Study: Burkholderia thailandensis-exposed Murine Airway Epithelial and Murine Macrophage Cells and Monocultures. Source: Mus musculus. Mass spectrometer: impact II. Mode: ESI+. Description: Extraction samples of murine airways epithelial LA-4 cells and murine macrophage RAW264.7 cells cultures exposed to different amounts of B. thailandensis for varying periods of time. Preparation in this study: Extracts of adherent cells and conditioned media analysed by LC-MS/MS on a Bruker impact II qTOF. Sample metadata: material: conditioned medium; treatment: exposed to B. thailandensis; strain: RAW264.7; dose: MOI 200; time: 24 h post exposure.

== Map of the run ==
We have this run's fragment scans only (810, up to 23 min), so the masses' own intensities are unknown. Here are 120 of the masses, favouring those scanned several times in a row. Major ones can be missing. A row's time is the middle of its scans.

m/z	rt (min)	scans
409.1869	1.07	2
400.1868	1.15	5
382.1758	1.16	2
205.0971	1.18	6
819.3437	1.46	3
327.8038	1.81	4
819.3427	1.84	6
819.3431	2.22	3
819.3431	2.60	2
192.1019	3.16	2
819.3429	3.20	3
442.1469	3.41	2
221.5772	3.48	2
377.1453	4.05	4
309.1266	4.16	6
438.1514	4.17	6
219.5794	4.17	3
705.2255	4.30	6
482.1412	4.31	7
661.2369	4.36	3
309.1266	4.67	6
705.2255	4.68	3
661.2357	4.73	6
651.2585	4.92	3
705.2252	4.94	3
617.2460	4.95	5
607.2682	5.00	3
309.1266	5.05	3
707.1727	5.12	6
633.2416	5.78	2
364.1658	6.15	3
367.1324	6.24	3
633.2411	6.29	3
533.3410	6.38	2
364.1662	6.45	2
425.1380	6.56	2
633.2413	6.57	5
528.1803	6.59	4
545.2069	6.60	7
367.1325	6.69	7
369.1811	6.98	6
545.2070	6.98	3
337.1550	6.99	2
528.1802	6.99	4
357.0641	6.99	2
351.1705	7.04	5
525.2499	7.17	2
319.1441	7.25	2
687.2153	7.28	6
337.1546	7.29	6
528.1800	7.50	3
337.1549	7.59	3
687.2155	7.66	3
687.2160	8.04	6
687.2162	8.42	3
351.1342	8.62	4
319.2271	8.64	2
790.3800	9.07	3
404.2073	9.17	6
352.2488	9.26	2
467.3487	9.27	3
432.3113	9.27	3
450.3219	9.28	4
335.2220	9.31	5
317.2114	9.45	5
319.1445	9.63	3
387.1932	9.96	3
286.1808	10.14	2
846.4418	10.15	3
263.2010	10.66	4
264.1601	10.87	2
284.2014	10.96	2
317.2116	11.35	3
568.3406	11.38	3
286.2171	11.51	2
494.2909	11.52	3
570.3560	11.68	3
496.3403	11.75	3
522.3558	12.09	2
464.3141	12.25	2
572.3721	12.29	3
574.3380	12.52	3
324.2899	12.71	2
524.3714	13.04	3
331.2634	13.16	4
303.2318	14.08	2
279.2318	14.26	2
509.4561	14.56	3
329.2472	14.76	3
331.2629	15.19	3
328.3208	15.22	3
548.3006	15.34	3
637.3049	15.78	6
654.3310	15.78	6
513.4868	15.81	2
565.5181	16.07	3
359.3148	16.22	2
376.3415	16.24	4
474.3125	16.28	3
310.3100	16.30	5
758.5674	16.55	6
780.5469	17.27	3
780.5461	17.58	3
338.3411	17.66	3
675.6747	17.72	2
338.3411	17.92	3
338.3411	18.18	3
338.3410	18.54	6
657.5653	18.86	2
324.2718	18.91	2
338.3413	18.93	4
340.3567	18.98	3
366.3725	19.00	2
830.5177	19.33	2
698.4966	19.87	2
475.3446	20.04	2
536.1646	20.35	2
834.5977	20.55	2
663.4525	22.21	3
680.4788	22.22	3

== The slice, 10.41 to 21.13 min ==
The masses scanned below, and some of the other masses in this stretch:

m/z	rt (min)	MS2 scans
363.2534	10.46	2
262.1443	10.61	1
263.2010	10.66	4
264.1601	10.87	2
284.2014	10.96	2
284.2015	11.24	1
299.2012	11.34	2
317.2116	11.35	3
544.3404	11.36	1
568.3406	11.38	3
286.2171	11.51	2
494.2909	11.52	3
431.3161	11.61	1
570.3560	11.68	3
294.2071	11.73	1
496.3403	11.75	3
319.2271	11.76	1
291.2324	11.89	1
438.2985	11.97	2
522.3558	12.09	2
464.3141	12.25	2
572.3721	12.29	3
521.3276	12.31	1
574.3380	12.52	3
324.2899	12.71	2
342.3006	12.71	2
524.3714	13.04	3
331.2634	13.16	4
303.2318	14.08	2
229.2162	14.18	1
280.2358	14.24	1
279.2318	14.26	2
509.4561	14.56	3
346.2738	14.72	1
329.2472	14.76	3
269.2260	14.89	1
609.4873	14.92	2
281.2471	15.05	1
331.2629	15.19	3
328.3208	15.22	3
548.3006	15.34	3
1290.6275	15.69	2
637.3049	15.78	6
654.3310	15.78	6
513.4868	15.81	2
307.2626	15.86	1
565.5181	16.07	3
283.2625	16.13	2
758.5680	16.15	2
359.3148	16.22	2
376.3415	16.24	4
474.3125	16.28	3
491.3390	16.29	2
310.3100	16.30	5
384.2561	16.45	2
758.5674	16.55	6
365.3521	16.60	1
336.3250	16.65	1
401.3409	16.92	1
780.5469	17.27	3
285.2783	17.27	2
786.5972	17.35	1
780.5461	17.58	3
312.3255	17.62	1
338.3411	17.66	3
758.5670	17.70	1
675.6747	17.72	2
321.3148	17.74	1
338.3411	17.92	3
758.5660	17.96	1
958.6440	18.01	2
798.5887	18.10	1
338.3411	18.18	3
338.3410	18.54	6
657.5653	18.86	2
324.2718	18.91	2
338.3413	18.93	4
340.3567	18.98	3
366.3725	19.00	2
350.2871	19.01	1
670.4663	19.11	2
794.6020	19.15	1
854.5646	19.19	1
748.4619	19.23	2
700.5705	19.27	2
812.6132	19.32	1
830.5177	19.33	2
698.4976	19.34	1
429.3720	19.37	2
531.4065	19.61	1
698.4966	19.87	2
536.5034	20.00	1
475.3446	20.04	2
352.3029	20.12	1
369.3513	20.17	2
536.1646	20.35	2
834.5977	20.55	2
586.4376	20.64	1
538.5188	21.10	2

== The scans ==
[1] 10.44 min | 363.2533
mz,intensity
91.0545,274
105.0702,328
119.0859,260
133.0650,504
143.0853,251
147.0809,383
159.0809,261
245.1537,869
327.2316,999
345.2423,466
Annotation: Peaks explained: 327.2316 C22H31O2+, 245.1537 C16H21O2+, 133.0650 C9H9O+. Ion formula C22H35O4+; adduct and structure open.

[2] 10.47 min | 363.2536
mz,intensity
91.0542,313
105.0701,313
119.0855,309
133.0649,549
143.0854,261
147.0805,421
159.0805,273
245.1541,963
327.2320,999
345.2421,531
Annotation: Ion formula C22H35O4+; adduct and structure open.

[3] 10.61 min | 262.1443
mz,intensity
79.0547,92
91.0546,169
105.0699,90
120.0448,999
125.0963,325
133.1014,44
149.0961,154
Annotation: Assigned product ions: 125.0963 C8H13O+, 120.0448 C7H6NO+. C15H20NO3+; most likely C15H19NO3 as [M+H]+. No structure assigned.

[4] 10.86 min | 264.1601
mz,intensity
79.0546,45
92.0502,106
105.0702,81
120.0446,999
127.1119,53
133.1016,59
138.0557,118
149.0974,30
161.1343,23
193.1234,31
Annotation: Fragments: 138.0557 C7H8NO2+, 133.1016 C10H13+, 127.1119 C8H15O+, 120.0446 C7H6NO+, 105.0702 C8H9+, 92.0502 C6H6N+. C15H22NO3+; most likely C15H21NO3 as [M+H]+. No structure assigned. Likely class: Benzene and substituted derivatives.
Candidates for C15H21NO3 [M+H]+, with the chance of each: N-octanoylanthranilic acid, CCCCCCCC(=O)Nc1ccccc1C(=O)O 0.35; octanoyl 2-aminobenzoate, CCCCCCCC(=O)OC(=O)c1ccccc1N 0.07; not listed 0.58

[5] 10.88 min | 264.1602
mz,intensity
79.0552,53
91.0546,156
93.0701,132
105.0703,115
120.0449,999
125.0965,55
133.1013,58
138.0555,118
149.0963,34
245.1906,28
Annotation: Fragments: 138.0555 C7H8NO2+, 133.1013 C10H13+, 120.0449 C7H6NO+, 105.0703 C8H9+, 93.0701 C7H9+, 91.0546 C7H7+. C15H22NO3+; most likely C15H21NO3 as [M+H]+. No structure assigned. Likely class: Benzene and substituted derivatives.
Candidates for C15H21NO3 [M+H]+, with the chance of each: N-octanoylanthranilic acid, CCCCCCCC(=O)Nc1ccccc1C(=O)O 0.35; octanoyl 2-aminobenzoate, CCCCCCCC(=O)OC(=O)c1ccccc1N 0.07; not listed 0.58

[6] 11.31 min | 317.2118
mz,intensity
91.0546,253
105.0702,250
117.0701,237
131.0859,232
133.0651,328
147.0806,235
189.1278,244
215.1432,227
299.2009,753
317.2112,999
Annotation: Peaks explained: 299.2009 C20H27O2+, 133.0651 C9H9O+, 105.0702 C8H9+, 91.0546 C7H7+. Ion formula C20H29O3+; adduct and structure open.

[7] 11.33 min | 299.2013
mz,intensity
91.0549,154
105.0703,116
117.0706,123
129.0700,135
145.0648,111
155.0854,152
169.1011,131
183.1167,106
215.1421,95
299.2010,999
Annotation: Fragment formulas: 155.0854 C12H11+, 91.0549 C7H7+. Ion formula C20H27O2+; adduct and structure open.

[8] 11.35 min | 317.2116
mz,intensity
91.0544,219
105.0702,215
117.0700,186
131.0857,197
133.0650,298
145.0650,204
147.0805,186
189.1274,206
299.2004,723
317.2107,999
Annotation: Fragment formulas: 299.2004 C20H27O2+, 133.0650 C9H9O+, 91.0544 C7H7+. Ion formula C20H29O3+; adduct and structure open.

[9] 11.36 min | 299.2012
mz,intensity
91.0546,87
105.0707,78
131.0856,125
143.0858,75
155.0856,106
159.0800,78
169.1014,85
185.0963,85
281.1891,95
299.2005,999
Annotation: Ion formula C20H27O2+; adduct and structure open. This ion alone may not settle the call.

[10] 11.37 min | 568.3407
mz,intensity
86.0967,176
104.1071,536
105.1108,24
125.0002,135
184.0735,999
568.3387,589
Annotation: Assigned product ions: 184.0735 C5H15NO4P+, 125.0002 C2H6O4P+, 104.1071 C5H14NO+, 86.0967 C5H12N+. LPC 22:6, C30H50NO7P, [M+H]+; lysophosphatidylcholine by its class-specific fragments.

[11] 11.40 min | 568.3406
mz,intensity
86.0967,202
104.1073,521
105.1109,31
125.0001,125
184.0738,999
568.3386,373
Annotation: lysophosphatidylcholine; LPC 22:6; C30H50NO7P; [M+H]+.

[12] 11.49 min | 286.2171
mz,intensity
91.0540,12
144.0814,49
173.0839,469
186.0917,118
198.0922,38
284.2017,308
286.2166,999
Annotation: Peaks explained: 186.0917 C12H12NO+, 144.0814 C10H10N+. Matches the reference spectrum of HMNQ. Formula C19H27NO, ion [M+H]+, structure Cc1c(CCCCCCCCC)nc2ccccc2c1O.

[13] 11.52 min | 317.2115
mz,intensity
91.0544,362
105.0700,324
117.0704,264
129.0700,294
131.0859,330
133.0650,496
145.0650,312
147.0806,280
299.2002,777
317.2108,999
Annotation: Fragment formulas: 299.2002 C20H27O2+, 133.0650 C9H9O+. Ion formula C20H29O3+; adduct and structure open.

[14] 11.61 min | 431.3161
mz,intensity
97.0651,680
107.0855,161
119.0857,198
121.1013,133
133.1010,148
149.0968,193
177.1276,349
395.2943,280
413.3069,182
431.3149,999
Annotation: Fragments: 395.2943 C27H39O2+, 177.1276 C12H17O+, 119.0857 C9H11+, 97.0651 C6H9O+. Ion formula C27H43O4+; adduct and structure open.

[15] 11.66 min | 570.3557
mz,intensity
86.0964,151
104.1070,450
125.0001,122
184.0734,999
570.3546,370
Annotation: Peaks explained: 184.0734 C5H15NO4P+, 125.0001 C2H6O4P+, 104.1070 C5H14NO+, 86.0964 C5H12N+. Lipid: LPC 22:5 (C30H52NO7P, [M+H]+). Double-bond position and branching are not determined.

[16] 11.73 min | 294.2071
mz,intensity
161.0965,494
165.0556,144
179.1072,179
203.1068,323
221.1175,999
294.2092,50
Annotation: Fragment formulas: 221.1175 C13H17O3+, 179.1072 C11H15O2+, 165.0556 C9H9O3+, 161.0965 C11H13O+. Ion formula C17H28NO3+; adduct and structure open.

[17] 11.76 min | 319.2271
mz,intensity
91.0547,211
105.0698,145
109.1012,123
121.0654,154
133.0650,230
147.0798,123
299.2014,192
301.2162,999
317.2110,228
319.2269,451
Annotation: Ion formula C20H31O3+; adduct and structure open.

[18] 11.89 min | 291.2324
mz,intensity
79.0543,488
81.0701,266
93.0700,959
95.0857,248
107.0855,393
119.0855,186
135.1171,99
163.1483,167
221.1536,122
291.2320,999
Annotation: Fragment formulas: 119.0855 C9H11+, 107.0855 C8H11+, 95.0857 C7H11+, 93.0700 C7H9+, 81.0701 C6H9+, 79.0543 C6H7+. Ion formula C19H31O2+; adduct and structure open.

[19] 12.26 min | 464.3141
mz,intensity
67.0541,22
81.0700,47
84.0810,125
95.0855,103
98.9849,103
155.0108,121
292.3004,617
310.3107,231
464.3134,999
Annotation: Assigned ions: 310.3107 C20H40NO+, 292.3004 C20H38N+, 84.0810 C5H10N+. Tentative: LPE O-18:2 (C23H46NO6P, [M+H]+). Class: ether lysophosphatidylethanolamine.

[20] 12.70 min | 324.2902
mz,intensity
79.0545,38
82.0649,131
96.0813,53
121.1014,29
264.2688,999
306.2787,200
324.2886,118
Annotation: Fragments: 306.2787 C20H36NO+, 264.2688 C18H34N+, 96.0813 C6H10N+, 82.0649 C5H8N+. Ion formula C20H38NO2+; adduct and structure open.

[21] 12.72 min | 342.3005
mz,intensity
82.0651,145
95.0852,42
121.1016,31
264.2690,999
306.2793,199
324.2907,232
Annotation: Assigned product ions: 324.2907 C20H38NO2+, 306.2793 C20H36NO+, 264.2690 C18H34N+, 82.0651 C5H8N+. Tentatively the lipid Cer 20:1;O2 (C20H39NO3, [M+H]+).

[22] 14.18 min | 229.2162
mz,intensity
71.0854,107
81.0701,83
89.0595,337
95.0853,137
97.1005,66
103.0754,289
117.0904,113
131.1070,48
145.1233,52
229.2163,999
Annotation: Assigned ions: 103.0754 C5H11O2+, 95.0853 C7H11+. C14H29O2+; most likely C14H28O2 as [M+H]+. No structure assigned. Likely class: Fatty Acyls.
Candidates for C14H28O2 [M+H]+, with the chance of each: Ethyl dodecanoate, CCCCCCCCCCCC(=O)OCC 0.08; Myristic acid, CCCCCCCCCCCCCC(=O)O 0.07; not listed 0.85

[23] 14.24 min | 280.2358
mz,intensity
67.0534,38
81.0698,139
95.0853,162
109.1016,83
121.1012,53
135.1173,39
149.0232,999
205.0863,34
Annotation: Ion formula C18H31O2+; adduct and structure open. What was isolated is the M+1 isotope of that ion.

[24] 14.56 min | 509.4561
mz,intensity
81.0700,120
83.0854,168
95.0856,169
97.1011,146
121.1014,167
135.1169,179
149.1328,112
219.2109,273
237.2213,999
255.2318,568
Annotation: Peaks explained: 255.2318 C16H31O2+, 237.2213 C16H29O+, 219.2109 C16H27+. Ion formula C32H61O4+; adduct and structure open.

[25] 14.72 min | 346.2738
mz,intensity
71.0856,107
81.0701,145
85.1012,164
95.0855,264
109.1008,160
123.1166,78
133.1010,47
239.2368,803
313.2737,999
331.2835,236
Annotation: Ion formula probably C22H36NO2+. This ion alone may not settle the call.

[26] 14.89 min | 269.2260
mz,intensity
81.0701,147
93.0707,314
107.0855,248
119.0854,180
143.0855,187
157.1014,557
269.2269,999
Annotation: Assigned ions: 157.1014 C12H13+, 93.0707 C7H9+. Ion formula C20H29+; adduct and structure open.

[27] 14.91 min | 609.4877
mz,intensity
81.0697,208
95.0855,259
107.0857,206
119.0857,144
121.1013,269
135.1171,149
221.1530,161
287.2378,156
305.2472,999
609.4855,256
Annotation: Assigned product ions: 305.2472 C20H33O2+, 121.1013 C9H13+, 95.0855 C7H11+, 81.0697 C6H9+. Ion formula C40H65O4+; adduct and structure open.

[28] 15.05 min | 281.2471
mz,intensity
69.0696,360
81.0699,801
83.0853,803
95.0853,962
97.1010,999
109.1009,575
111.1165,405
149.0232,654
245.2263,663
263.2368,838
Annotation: Peaks explained: 97.1010 C7H13+, 95.0853 C7H11+. Ion formula C18H33O2+; adduct and structure open.

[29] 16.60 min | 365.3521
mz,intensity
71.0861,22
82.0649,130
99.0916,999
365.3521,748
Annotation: Fragment formulas: 99.0916 C5H11N2+, 82.0649 C5H8N+. Ion formula C23H45N2O+; adduct and structure open.

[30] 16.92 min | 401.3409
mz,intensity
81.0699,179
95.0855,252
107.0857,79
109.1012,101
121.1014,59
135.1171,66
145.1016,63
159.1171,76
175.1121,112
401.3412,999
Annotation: Assigned product ions: 175.1121 C12H15O+, 95.0855 C7H11+, 81.0699 C6H9+. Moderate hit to 7-Oxocholesterol, CC(C)CCCC(C)C1CCC2C3C(=O)C=C4CC(O)CCC4(C)C3CCC12C; C27H44O2 as [M+H]+. The formula is firmer than the structure. Alternative with the same formula: Calcidiol (C=C1CCC(O)CC1=CC=C1CCCC2(C)C1CCC2C(C)CCCC(C)(C)O). (Steroids and steroid derivatives)

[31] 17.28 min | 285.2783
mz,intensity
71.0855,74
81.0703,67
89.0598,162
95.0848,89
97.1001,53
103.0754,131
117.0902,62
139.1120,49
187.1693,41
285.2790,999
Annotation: Peaks explained: 103.0754 C5H11O2+, 95.0848 C7H11+, 81.0703 C6H9+, 71.0855 C5H11+. C18H37O2+; most likely C18H36O2 as [M+H]+. No structure assigned.

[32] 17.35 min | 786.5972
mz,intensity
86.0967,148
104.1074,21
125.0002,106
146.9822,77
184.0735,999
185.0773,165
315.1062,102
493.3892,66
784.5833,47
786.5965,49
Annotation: Fragment formulas: 184.0735 C5H15NO4P+, 125.0002 C2H6O4P+, 86.0967 C5H12N+. Ion formula C44H85NO8P+; adduct and structure open.

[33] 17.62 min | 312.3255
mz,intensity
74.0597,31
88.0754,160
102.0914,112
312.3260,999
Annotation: Assigned ions: 102.0914 C5H12NO+, 88.0754 C4H10NO+, 74.0597 C3H8NO+. C20H42NO+; most likely C20H41NO as [M+H]+. No structure assigned.
Candidates for C20H41NO [M+H]+, with the chance of each: Icosanamide, CCCCCCCCCCCCCCCCCCCC(N)=O 0.46; not listed 0.54

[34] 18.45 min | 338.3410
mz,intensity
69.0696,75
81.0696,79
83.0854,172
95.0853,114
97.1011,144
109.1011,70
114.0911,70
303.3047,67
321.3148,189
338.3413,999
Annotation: Fragment formulas: 321.3148 C22H41O+, 97.1011 C7H13+, 95.0853 C7H11+, 83.0854 C6H11+, 81.0696 C6H9+, 69.0696 C5H9+. Level 3: C22H43NO | [M+H]+ | FA 22:1 amide or isomer.

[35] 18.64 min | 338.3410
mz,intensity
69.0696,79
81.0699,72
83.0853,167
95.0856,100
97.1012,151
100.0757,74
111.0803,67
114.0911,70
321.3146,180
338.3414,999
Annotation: Neutral losses: H3N (ammonia) to 321.3146. C22H43NO, [M+H]+: FA 22:1 amide or an isomer (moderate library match). Compound class: fatty acid amide.

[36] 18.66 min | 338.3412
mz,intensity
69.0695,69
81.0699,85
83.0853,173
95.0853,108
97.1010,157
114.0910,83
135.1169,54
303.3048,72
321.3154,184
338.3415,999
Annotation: Fragment formulas: 321.3154 C22H41O+, 83.0853 C6H11+. Level 3: C22H43NO | [M+H]+ | FA 22:1 amide or isomer. Compound class: fatty acid amide.

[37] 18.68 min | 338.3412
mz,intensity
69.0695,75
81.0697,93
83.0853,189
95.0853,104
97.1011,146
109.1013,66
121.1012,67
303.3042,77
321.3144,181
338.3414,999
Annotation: The precursor loses H3N (ammonia) to 321.3144. Tentative: FA 22:1 amide (C22H43NO, [M+H]+).

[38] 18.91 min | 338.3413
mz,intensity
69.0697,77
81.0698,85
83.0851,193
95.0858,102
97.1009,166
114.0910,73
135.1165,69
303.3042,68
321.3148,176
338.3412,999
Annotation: Losses: H3N (ammonia) to 321.3148. C22H43NO, [M+H]+: FA 22:1 amide or an isomer (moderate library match). Class: fatty acid amide.

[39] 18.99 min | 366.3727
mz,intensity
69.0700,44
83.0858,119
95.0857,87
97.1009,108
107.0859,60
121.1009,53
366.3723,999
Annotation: Assigned product ions: 121.1009 C9H13+, 107.0859 C8H11+, 97.1009 C7H13+, 95.0857 C7H11+, 83.0858 C6H11+, 69.0700 C5H9+. Ion formula C24H48NO+; adduct and structure open.

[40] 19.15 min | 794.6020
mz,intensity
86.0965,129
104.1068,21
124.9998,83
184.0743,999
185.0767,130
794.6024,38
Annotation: Peaks explained: 184.0743 C5H15NO4P+, 124.9998 C2H6O4P+, 86.0965 C5H12N+. [M+H]+ of PC O-38:5, C46H84NO7P (rule-based lipid annotation).

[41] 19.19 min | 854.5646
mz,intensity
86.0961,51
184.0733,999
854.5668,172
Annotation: Assigned product ions: 184.0733 C5H15NO4P+, 86.0961 C5H12N+. Tentatively the lipid PC 42:9;O (C50H82NO9P, [M+H-H2O]+).

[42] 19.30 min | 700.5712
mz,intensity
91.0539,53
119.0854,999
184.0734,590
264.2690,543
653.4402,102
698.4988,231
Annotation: Assigned product ions: 264.2690 C18H34N+, 119.0854 C9H11+, 91.0539 C7H7+. Fragments are those of a hexosylceramide. Mass fits HexCer 18:1;O2/16:0, C40H77NO8, as [M+H]+. Double-bond positions are not determined.

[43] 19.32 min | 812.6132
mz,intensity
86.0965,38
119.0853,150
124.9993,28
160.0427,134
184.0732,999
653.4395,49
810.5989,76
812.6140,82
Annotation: Fragments: 184.0732 C5H15NO4P+, 119.0853 C9H11+. PC 38:3, C46H86NO8P, [M+H]+; phosphatidylcholine by its class-specific fragments.

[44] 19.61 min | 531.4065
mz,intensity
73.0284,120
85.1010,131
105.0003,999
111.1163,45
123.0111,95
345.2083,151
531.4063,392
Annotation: Peaks explained: 345.2083 C18H33O4S+, 105.0003 C3H5O2S+, 85.1010 C6H13+. C30H59O5S+; most likely C30H58O5S as [M+H]+. No structure assigned. Likely class: Carboxylic acids and derivatives.
Candidates for C30H58O5S [M+H]+, with the chance of each: Didodecyl 3,3'-sulphinylbispropionate, CCCCCCCCCCCCOC(=O)CC[S+]([O-])CCC(=O)OCCCCCCCCCCCC 0.44; CCCCCCCCCCCCOC(=O)CCSCCC(=O)OCCCCCCC(O)CCCCC 0.04; CCCCCCCCCCCCOC(=O)CCSCC(O)C(=O)OCCCCCCCCCCCC 0.03; CCCCCCCCCCCCOC(=O)CCSCCC(=O)OCCCCCCCCCCCCO (in silico) 0.03; not listed 0.46

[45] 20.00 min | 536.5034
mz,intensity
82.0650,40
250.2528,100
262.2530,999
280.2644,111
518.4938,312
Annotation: Assigned ions: 518.4938 C34H64NO2+, 280.2644 C18H34NO+, 262.2530 C18H32N+, 250.2528 C17H32N+, 82.0650 C5H8N+. C34H66NO3+; most likely C34H65NO3 as [M+H]+. No structure assigned. Likely class: Sphingolipids.

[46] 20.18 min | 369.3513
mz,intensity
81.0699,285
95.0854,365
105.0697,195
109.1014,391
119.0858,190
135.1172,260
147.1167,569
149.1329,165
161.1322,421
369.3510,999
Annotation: Assigned product ions: 161.1322 C12H17+, 147.1167 C11H15+. Ion formula C27H45+; adduct and structure open. Likely class: Steroids and steroid derivatives.

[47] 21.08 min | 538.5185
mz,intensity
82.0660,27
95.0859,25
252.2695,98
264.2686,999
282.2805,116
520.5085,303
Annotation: Assigned ions: 520.5085 C34H66NO2+, 264.2686 C18H34N+. Lipid: Cer 18:1;O2/16:0 (C34H67NO3, [M+H]+). Double-bond positions are not determined.

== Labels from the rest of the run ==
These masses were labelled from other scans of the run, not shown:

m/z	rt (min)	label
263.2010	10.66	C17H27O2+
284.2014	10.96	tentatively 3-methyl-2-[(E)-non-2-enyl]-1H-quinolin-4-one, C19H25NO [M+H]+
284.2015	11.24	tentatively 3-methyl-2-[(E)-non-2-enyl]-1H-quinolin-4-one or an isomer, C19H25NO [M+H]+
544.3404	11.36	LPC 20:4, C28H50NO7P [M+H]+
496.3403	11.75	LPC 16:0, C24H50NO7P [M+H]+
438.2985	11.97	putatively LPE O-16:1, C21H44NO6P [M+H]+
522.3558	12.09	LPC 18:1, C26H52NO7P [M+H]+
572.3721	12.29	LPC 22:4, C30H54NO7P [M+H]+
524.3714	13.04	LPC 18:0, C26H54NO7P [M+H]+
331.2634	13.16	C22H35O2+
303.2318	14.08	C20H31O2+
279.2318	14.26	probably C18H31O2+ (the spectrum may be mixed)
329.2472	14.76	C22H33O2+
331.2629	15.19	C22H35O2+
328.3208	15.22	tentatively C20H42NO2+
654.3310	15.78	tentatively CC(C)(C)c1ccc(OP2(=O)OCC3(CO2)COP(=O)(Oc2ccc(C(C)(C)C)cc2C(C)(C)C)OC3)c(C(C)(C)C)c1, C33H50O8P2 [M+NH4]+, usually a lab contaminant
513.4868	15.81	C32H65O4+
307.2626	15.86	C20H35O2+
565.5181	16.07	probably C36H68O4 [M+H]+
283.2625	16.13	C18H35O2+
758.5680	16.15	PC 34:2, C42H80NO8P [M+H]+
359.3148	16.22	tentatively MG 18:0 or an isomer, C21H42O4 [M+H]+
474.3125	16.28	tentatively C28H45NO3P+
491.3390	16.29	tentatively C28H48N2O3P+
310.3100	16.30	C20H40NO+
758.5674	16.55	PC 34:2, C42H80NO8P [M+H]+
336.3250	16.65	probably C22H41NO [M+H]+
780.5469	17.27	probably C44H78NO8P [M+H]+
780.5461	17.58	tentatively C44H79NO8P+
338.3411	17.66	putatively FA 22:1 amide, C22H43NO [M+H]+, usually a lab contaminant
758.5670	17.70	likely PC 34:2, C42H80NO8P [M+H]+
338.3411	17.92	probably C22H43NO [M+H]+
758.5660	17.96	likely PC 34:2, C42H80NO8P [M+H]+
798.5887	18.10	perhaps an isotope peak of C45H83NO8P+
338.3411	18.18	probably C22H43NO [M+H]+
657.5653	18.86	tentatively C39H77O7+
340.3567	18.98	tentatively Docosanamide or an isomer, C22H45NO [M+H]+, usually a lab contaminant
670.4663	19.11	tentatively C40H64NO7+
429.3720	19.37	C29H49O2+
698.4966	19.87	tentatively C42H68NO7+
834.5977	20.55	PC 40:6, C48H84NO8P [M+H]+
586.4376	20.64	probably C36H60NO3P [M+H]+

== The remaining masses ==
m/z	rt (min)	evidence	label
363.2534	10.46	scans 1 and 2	C22H35O4+
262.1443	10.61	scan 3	probably C15H19NO3 [M+H]+
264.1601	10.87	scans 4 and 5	probably C15H21NO3 [M+H]+
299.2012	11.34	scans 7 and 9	C20H27O2+
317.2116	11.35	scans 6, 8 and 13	C20H29O3+
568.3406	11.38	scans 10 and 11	LPC 22:6, C30H50NO7P [M+H]+
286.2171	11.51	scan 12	putatively HMNQ, C19H27NO [M+H]+
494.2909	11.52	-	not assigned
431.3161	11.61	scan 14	C27H43O4+
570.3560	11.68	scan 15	LPC 22:5, C30H52NO7P [M+H]+
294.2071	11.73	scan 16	C17H28NO3+
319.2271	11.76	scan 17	C20H31O3+
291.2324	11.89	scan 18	C19H31O2+
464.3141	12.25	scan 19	tentatively LPE O-18:2 or an isomer, C23H46NO6P [M+H]+
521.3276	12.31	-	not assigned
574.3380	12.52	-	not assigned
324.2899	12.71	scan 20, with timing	probably [M+H-H2O]+ of the molecule that gives 342.3006 (tentatively Cer 20:1;O2)
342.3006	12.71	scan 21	tentatively Cer 20:1;O2, C20H39NO3 [M+H]+
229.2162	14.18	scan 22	probably C14H28O2 [M+H]+
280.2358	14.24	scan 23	perhaps an isotope peak of C18H31O2+
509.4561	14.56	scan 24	C32H61O4+
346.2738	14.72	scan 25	tentatively C22H36NO2+
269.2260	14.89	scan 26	C20H29+
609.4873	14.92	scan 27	C40H65O4+
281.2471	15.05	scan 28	C18H33O2+
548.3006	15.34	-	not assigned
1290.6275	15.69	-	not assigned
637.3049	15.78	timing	probably [M+H]+ of the molecule that gives 654.3310 (C33H50O8P2), usually a lab contaminant
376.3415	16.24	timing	probably [M+NH4]+ of the molecule that gives 359.3148 (tentatively MG 18:0 or an isomer)
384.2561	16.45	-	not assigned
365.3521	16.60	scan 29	C23H45N2O+
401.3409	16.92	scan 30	tentatively 7-Oxocholesterol or an isomer, C27H44O2 [M+H]+
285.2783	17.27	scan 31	probably C18H36O2 [M+H]+
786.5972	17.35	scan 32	C44H85NO8P+
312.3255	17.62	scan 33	probably C20H41NO [M+H]+
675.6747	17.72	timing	probably [2M+H]+ of the molecule that gives 338.3411 (putatively FA 22:1 amide), usually a lab contaminant
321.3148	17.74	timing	probably [M+H-NH3]+ of the molecule that gives 338.3411 (putatively FA 22:1 amide), usually a lab contaminant
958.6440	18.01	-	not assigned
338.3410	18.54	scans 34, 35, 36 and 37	tentatively FA 22:1 amide or an isomer, C22H43NO [M+H]+, usually a lab contaminant
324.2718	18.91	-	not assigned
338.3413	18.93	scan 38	tentatively FA 22:1 amide or an isomer, C22H43NO [M+H]+, usually a lab contaminant
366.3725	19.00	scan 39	C24H48NO+
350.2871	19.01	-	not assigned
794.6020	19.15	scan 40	PC O-38:5, C46H84NO7P [M+H]+
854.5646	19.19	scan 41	tentatively PC 42:9;O, C50H82NO9P [M+H-H2O]+
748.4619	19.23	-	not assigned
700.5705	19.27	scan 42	HexCer 18:1;O2/16:0, C40H77NO8 [M+H]+
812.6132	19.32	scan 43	PC 38:3, C46H86NO8P [M+H]+
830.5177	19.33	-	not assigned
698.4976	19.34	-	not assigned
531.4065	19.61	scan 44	probably C30H58O5S [M+H]+
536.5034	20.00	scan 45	probably C34H65NO3 [M+H]+
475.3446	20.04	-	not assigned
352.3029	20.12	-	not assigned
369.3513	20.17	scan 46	C27H45+
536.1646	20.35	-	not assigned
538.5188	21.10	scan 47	Cer 18:1;O2/16:0, C34H67NO3 [M+H]+

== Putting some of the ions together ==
- At 12.71 min, 2 masses probably come from one molecule, tentatively Cer 20:1;O2 (C20H39NO3): 342.3006 [M+H]+ and 324.2899 [M+H-H2O]+.
- At 15.78 min, 2 masses probably come from one molecule, tentatively CC(C)(C)c1ccc(OP2(=O)OCC3(CO2)COP(=O)(Oc2ccc(C(C)(C)C)cc2C(C)(C)C)OC3)c(C(C)(C)C)c1 (C33H50O8P2), usually a lab contaminant: 654.3310 [M+NH4]+ and 637.3049 [M+H]+.
- At 16.22 min, 2 masses probably come from one molecule, tentatively MG 18:0 or an isomer (C21H42O4): 359.3148 [M+H]+ and 376.3415 [M+NH4]+.
- At 17.66 min, 3 masses probably come from one molecule, putatively FA 22:1 amide (C22H43NO), usually a lab contaminant: 338.3411 [M+H]+, 675.6747 [2M+H]+ and 321.3148 [M+H-NH3]+.